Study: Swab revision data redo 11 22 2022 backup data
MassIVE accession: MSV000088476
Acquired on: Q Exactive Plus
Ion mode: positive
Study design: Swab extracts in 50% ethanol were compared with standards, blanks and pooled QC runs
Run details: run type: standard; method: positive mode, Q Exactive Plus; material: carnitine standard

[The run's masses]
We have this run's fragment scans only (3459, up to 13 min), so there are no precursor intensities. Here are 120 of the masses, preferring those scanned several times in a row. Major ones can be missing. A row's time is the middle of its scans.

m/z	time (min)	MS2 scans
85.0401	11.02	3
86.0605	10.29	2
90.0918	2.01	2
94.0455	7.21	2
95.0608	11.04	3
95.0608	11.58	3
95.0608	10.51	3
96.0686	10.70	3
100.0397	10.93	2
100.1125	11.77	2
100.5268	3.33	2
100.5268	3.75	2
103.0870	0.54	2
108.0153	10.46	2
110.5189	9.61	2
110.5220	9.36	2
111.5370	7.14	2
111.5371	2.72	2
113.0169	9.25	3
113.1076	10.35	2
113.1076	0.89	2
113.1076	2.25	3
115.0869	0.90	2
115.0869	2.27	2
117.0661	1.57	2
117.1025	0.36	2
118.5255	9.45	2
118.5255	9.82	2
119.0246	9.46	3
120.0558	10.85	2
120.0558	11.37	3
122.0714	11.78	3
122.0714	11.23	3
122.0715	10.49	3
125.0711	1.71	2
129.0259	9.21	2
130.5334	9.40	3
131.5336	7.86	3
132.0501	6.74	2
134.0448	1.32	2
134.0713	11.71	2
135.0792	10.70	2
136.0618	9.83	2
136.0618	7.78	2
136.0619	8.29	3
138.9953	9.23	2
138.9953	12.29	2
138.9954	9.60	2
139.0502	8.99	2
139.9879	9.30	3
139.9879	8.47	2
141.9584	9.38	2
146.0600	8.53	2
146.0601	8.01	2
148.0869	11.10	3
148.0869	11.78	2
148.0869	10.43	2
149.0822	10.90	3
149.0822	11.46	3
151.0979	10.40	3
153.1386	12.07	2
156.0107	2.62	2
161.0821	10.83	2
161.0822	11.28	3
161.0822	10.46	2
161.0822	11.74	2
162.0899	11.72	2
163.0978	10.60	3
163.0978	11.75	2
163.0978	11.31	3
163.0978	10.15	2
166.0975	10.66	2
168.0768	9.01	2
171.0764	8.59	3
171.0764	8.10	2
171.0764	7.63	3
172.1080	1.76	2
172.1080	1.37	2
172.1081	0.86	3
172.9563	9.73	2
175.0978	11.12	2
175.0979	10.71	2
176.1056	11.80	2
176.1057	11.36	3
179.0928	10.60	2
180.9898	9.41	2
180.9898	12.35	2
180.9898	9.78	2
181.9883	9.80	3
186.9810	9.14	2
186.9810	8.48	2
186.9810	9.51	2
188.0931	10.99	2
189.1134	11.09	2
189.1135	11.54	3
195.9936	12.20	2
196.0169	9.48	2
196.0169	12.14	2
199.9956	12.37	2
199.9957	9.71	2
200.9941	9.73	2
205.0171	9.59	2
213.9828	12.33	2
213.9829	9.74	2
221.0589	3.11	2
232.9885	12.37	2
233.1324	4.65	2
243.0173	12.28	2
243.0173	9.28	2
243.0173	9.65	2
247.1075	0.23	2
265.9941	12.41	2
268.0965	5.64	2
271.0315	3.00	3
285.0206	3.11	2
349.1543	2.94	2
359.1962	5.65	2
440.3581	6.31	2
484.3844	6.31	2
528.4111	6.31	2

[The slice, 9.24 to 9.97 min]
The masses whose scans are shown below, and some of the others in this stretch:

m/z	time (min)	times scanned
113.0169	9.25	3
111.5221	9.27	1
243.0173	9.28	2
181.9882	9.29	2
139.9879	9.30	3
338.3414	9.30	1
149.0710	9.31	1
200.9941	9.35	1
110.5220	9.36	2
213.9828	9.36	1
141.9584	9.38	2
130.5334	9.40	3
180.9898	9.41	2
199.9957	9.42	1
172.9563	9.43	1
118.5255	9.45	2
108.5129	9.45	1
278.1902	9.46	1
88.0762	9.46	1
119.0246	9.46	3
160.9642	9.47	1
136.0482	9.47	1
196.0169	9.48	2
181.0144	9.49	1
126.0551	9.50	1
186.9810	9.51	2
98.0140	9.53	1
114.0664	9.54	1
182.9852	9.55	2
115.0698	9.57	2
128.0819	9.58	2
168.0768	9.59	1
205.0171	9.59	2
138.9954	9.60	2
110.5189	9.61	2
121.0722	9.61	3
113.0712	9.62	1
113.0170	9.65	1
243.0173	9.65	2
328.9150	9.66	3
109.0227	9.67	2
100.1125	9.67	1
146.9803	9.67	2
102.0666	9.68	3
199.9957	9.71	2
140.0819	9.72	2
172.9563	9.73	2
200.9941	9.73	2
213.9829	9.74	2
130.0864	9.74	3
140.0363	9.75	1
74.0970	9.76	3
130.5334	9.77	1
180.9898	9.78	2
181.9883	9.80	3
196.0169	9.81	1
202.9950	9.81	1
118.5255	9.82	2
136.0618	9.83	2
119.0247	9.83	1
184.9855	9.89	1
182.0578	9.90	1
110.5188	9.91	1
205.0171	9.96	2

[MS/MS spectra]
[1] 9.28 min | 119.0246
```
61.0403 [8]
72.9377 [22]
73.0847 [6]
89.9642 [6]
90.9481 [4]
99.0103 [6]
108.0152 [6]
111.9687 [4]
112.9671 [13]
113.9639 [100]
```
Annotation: Reads as inorganic or metal-containing ion. Confidence 0.80.

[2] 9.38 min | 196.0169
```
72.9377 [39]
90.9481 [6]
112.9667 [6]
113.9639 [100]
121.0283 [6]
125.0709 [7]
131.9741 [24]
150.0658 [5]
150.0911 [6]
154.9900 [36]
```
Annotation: Reads as inorganic or metal-containing ion. Confidence 0.80.

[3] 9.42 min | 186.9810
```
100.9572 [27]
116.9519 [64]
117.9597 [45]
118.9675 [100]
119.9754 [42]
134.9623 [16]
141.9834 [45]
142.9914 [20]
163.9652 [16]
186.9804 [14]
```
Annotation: Reads as inorganic or metal-containing ion. Confidence 0.80.

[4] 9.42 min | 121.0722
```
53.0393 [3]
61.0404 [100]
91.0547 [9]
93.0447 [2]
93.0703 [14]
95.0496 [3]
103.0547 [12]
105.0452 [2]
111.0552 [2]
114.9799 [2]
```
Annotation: Tentative composition C2H9N4O2+. Confidence 0.64.

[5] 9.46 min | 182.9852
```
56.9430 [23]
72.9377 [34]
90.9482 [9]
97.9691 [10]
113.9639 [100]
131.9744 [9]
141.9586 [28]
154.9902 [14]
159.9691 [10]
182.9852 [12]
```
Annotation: Reads as inorganic or metal-containing ion. Confidence 0.80.

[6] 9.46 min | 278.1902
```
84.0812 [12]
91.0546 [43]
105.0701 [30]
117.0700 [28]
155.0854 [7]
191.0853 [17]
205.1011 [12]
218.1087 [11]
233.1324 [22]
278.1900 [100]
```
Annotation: Ion formula C20H24N+; adduct and structure open. Confidence 1.00. Likely class: Dibenzocycloheptenes.

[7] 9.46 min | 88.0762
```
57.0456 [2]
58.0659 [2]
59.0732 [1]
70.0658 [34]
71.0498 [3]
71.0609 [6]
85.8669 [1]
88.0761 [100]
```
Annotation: Ion C4H10NO+, likely [M+H]+ of C4H9NO; structure open. Confidence 0.91.
Structure candidates for C4H9NO [M+H]+, most likely first: 3-iminobutan-2-ol, CC(=N)C(C)O, p=0.06; 4-iminobutan-2-ol, CC(O)CC=N, p=0.06; 4-iminobutan-1-ol, N=CCCCO, p=0.05; none of these, p=0.83

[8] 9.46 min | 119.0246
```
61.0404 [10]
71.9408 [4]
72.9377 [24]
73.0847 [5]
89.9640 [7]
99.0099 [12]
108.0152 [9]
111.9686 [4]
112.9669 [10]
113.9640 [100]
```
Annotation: Reads as inorganic or metal-containing ion. Confidence 0.80.

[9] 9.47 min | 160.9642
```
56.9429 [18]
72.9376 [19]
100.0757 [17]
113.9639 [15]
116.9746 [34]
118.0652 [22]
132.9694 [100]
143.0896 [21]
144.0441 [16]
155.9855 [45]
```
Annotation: Reads as inorganic or metal-containing ion. Confidence 0.80.

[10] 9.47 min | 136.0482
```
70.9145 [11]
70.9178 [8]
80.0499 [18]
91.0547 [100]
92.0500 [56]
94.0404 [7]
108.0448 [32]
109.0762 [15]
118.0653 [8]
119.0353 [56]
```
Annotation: Ion formula C4H7N3NaO+; adduct and structure open. Another ion of the same compound would help confirm this.

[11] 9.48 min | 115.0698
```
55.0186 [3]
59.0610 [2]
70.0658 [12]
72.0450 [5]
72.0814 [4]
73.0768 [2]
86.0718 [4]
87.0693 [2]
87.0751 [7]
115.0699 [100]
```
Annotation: Neutral losses: CO to 87.0751. Tentative composition C4H8N3O+. What was isolated is the M+1 isotope of that ion.

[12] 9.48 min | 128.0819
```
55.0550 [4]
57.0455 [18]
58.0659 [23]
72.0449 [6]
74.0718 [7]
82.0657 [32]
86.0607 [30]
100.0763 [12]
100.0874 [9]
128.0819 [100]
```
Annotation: Neutral losses: CO to 100.0874. Ion formula C5H10N3O+; adduct and structure open. Confidence 1.00.

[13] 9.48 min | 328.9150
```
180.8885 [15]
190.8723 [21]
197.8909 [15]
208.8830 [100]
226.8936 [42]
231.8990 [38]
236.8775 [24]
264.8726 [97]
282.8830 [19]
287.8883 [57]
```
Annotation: Reads as inorganic or metal-containing ion. Confidence 0.80.

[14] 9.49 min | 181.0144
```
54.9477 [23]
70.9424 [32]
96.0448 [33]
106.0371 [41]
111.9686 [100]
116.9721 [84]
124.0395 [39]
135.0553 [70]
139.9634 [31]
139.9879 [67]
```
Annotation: Reads as inorganic or metal-containing ion. Confidence 0.80.

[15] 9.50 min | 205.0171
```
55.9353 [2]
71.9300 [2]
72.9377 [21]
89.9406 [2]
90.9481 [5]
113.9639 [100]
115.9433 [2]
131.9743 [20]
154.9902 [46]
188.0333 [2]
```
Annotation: Reads as inorganic or metal-containing ion. Confidence 0.80.

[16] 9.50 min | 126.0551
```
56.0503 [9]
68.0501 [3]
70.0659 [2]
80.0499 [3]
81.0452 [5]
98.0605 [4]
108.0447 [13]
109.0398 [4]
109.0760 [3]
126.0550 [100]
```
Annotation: Ion C6H8NO2+, likely [M+H]+ of C6H7NO2; structure open. Confidence 0.90.

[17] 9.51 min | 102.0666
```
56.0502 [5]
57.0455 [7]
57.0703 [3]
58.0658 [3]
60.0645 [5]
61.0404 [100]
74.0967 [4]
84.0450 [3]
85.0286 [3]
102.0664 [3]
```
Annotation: Tentative composition C3H8N3O+. Confidence 0.84.

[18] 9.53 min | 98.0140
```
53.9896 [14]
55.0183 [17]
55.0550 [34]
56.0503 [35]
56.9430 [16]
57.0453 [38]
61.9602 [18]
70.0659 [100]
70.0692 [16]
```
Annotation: No confident formula. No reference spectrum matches.

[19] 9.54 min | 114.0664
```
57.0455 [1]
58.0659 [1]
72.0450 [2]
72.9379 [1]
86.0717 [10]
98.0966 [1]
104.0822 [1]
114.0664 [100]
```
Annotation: Neutral losses: CO to 86.0717. Tentatively Creatinine, CN1CC(=O)NC1=N or a related isomer (C4H7N3O, [M+H]+). Confidence 0.52.
Structure candidates, most likely first: Creatinine, CN1CC(=O)NC1=N as [M+H]+, p=0.13; Creatine, CN(CC(=O)O)C(=N)N as [M+H-H2O]+, p=0.07; none of these, p=0.80

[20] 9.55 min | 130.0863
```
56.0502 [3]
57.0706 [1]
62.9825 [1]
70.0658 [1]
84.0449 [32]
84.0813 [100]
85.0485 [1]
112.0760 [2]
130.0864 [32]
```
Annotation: Neutral losses: CH2O2 to 84.0813, C2H6O to 84.0449. [M+H]+ of C6H11NO2; best candidate, uncertain: Pipecolic acid, O=C(O)C1CCCCN1. Confidence 0.70. Likely class: Carboxylic acids and derivatives.
Structure candidates for C6H11NO2 [M+H]+, most likely first: Pipecolic acid, O=C(O)C1CCCCN1, p=0.70; none of these, p=0.30

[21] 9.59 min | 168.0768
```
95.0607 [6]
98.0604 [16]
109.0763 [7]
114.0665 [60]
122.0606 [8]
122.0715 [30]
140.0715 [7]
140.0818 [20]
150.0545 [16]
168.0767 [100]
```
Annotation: Ion formula C7H10N3O2+; adduct and structure open. Confidence 0.98.

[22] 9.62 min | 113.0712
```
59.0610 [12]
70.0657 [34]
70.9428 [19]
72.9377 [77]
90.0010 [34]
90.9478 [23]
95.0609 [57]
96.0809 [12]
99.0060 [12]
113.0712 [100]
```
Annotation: Neutral losses: H2O to 95.0609, HNCO to 70.0657. Ion C5H9N2O+, likely [M+H]+ of C5H8N2O; structure open.

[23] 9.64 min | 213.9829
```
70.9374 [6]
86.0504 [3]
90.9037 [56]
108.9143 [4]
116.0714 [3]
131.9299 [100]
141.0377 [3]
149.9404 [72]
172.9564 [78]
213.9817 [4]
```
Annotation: Reads as inorganic or metal-containing ion. Confidence 0.80.

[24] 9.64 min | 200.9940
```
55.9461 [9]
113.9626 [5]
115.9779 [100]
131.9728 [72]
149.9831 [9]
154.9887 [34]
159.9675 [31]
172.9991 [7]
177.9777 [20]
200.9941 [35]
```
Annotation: Reads as inorganic or metal-containing ion. Confidence 0.80.

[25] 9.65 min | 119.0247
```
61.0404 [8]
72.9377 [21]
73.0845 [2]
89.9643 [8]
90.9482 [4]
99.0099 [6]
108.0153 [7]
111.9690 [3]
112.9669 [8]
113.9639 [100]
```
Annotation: Reads as inorganic or metal-containing ion. Confidence 0.80.

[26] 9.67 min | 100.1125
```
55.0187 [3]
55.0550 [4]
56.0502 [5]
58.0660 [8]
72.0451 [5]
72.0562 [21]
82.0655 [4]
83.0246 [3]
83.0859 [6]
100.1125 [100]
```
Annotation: Neutral losses: NH3 to 83.0859, C3H6 to 58.0660, C2H7N to 55.0550. Tentative composition C6H14N+.

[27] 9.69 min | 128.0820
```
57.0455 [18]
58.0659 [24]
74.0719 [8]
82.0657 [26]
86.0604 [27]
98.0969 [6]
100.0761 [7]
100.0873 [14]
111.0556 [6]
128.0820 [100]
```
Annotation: Ion formula C5H10N3O+; adduct and structure open. Confidence 1.00.

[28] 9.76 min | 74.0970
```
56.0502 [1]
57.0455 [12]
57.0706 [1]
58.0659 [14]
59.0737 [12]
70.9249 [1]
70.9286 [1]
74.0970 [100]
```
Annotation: Neutral losses: NH3 to 57.0706. Ion formula C4H12N+; adduct and structure open. Confidence 1.00. Likely class: Organonitrogen compounds.

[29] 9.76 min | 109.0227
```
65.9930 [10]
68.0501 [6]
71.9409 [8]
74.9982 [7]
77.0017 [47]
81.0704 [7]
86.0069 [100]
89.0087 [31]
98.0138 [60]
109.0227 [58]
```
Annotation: No confident formula. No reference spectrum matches.

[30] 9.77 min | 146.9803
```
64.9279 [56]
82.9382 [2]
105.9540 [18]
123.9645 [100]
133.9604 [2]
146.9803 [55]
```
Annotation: Reads as inorganic or metal-containing ion. Confidence 0.80.

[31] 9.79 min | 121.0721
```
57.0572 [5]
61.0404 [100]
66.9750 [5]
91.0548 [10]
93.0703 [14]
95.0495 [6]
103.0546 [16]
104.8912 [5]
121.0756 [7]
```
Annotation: Tentative composition C2H9N4O2+. Confidence 0.64.

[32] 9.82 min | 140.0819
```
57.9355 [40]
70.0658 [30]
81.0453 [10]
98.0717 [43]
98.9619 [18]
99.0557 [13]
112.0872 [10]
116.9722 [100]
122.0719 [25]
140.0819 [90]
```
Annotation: Neutral losses: H2O to 122.0719, C2H2O to 98.0717. Ion C6H10N3O+, likely [M+H]+ of C6H9N3O; structure open.

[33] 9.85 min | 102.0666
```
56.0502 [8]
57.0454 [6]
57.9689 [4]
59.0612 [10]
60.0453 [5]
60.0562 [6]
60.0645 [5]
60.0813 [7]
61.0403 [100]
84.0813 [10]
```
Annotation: Tentative composition C3H8N3O+. Confidence 0.84.

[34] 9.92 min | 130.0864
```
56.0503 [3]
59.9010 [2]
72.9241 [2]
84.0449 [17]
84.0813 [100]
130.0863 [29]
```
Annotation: Neutral losses: CH2O2 to 84.0813, C2H6O to 84.0449. [M+H]+ of C6H11NO2; best candidate, uncertain: Pipecolic acid, O=C(O)C1CCCCN1. Confidence 0.69. Likely class: Carboxylic acids and derivatives.
Structure candidates for C6H11NO2 [M+H]+, most likely first: Pipecolic acid, O=C(O)C1CCCCN1, p=0.69; none of these, p=0.31

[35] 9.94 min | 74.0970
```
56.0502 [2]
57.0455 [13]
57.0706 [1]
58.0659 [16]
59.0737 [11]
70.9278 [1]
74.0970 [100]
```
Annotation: Ion formula C4H12N+; adduct and structure open. Confidence 1.00. Likely class: Organonitrogen compounds.

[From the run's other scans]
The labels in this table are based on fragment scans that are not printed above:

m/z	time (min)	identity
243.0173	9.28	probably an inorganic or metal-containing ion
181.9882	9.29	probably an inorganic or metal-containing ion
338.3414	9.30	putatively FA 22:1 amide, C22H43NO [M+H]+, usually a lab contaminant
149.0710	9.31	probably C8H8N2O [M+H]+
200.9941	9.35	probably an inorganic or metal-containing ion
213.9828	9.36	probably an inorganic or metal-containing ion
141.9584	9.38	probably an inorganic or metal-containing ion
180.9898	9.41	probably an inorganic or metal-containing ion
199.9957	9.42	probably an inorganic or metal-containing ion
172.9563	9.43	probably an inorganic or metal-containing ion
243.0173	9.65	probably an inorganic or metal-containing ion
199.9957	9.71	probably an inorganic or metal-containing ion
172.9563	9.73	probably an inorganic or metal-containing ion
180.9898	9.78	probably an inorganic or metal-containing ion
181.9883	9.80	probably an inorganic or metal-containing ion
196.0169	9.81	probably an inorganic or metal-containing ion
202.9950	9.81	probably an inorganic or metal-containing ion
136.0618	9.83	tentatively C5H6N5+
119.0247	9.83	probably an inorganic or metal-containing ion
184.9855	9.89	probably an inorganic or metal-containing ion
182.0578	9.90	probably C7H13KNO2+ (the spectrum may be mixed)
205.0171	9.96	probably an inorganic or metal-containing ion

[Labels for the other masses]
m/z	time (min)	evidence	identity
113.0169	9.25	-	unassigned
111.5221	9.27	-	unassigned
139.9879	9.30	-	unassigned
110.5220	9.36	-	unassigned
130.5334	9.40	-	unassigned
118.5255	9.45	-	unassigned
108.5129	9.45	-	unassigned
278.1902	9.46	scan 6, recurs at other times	C20H24N+ (perhaps background, or a peak's tail)
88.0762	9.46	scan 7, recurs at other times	probably C4H9NO [M+H]+ (perhaps background, or a peak's tail)
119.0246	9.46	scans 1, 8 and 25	probably an inorganic or metal-containing ion
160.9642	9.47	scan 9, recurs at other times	probably an inorganic or metal-containing ion (perhaps background, or a peak's tail)
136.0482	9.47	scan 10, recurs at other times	probably C4H7N3NaO+ (perhaps background, or a peak's tail)
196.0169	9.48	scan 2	probably an inorganic or metal-containing ion
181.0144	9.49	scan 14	probably an inorganic or metal-containing ion
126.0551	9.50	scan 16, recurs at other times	probably C6H7NO2 [M+H]+ (perhaps background, or a peak's tail)
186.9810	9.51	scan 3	probably an inorganic or metal-containing ion
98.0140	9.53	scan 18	unassigned
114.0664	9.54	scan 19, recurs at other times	tentatively Creatinine or an isomer, C4H7N3O [M+H]+ (perhaps background, or a peak's tail)
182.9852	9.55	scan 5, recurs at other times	probably an inorganic or metal-containing ion (perhaps background, or a peak's tail)
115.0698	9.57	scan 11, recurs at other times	perhaps an isotope peak of C4H8N3O+ (perhaps background, or a peak's tail)
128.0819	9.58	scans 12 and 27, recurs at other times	C5H10N3O+ (perhaps background, or a peak's tail)
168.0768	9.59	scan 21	C7H10N3O2+
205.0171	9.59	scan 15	probably an inorganic or metal-containing ion
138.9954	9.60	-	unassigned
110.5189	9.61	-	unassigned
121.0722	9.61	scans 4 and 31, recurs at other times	tentatively C2H9N4O2+ (perhaps background, or a peak's tail)
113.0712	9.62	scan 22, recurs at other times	probably C5H8N2O [M+H]+ (perhaps background, or a peak's tail)
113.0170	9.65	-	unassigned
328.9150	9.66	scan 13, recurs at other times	probably an inorganic or metal-containing ion (perhaps background, or a peak's tail)
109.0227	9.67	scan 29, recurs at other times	unassigned (perhaps background, or a peak's tail)
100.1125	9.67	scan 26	tentatively C6H14N+
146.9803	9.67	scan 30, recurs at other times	probably an inorganic or metal-containing ion (perhaps background, or a peak's tail)
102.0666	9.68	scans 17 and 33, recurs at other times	tentatively C3H8N3O+ (perhaps background, or a peak's tail)
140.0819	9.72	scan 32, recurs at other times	probably C6H9N3O [M+H]+ (perhaps background, or a peak's tail)
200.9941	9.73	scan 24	probably an inorganic or metal-containing ion
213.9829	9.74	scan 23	probably an inorganic or metal-containing ion
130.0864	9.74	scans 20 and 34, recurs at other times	tentatively Pipecolic acid, C6H11NO2 [M+H]+ (perhaps background, or a peak's tail)
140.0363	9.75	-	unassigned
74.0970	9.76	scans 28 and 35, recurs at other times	C4H12N+ (perhaps background, or a peak's tail)
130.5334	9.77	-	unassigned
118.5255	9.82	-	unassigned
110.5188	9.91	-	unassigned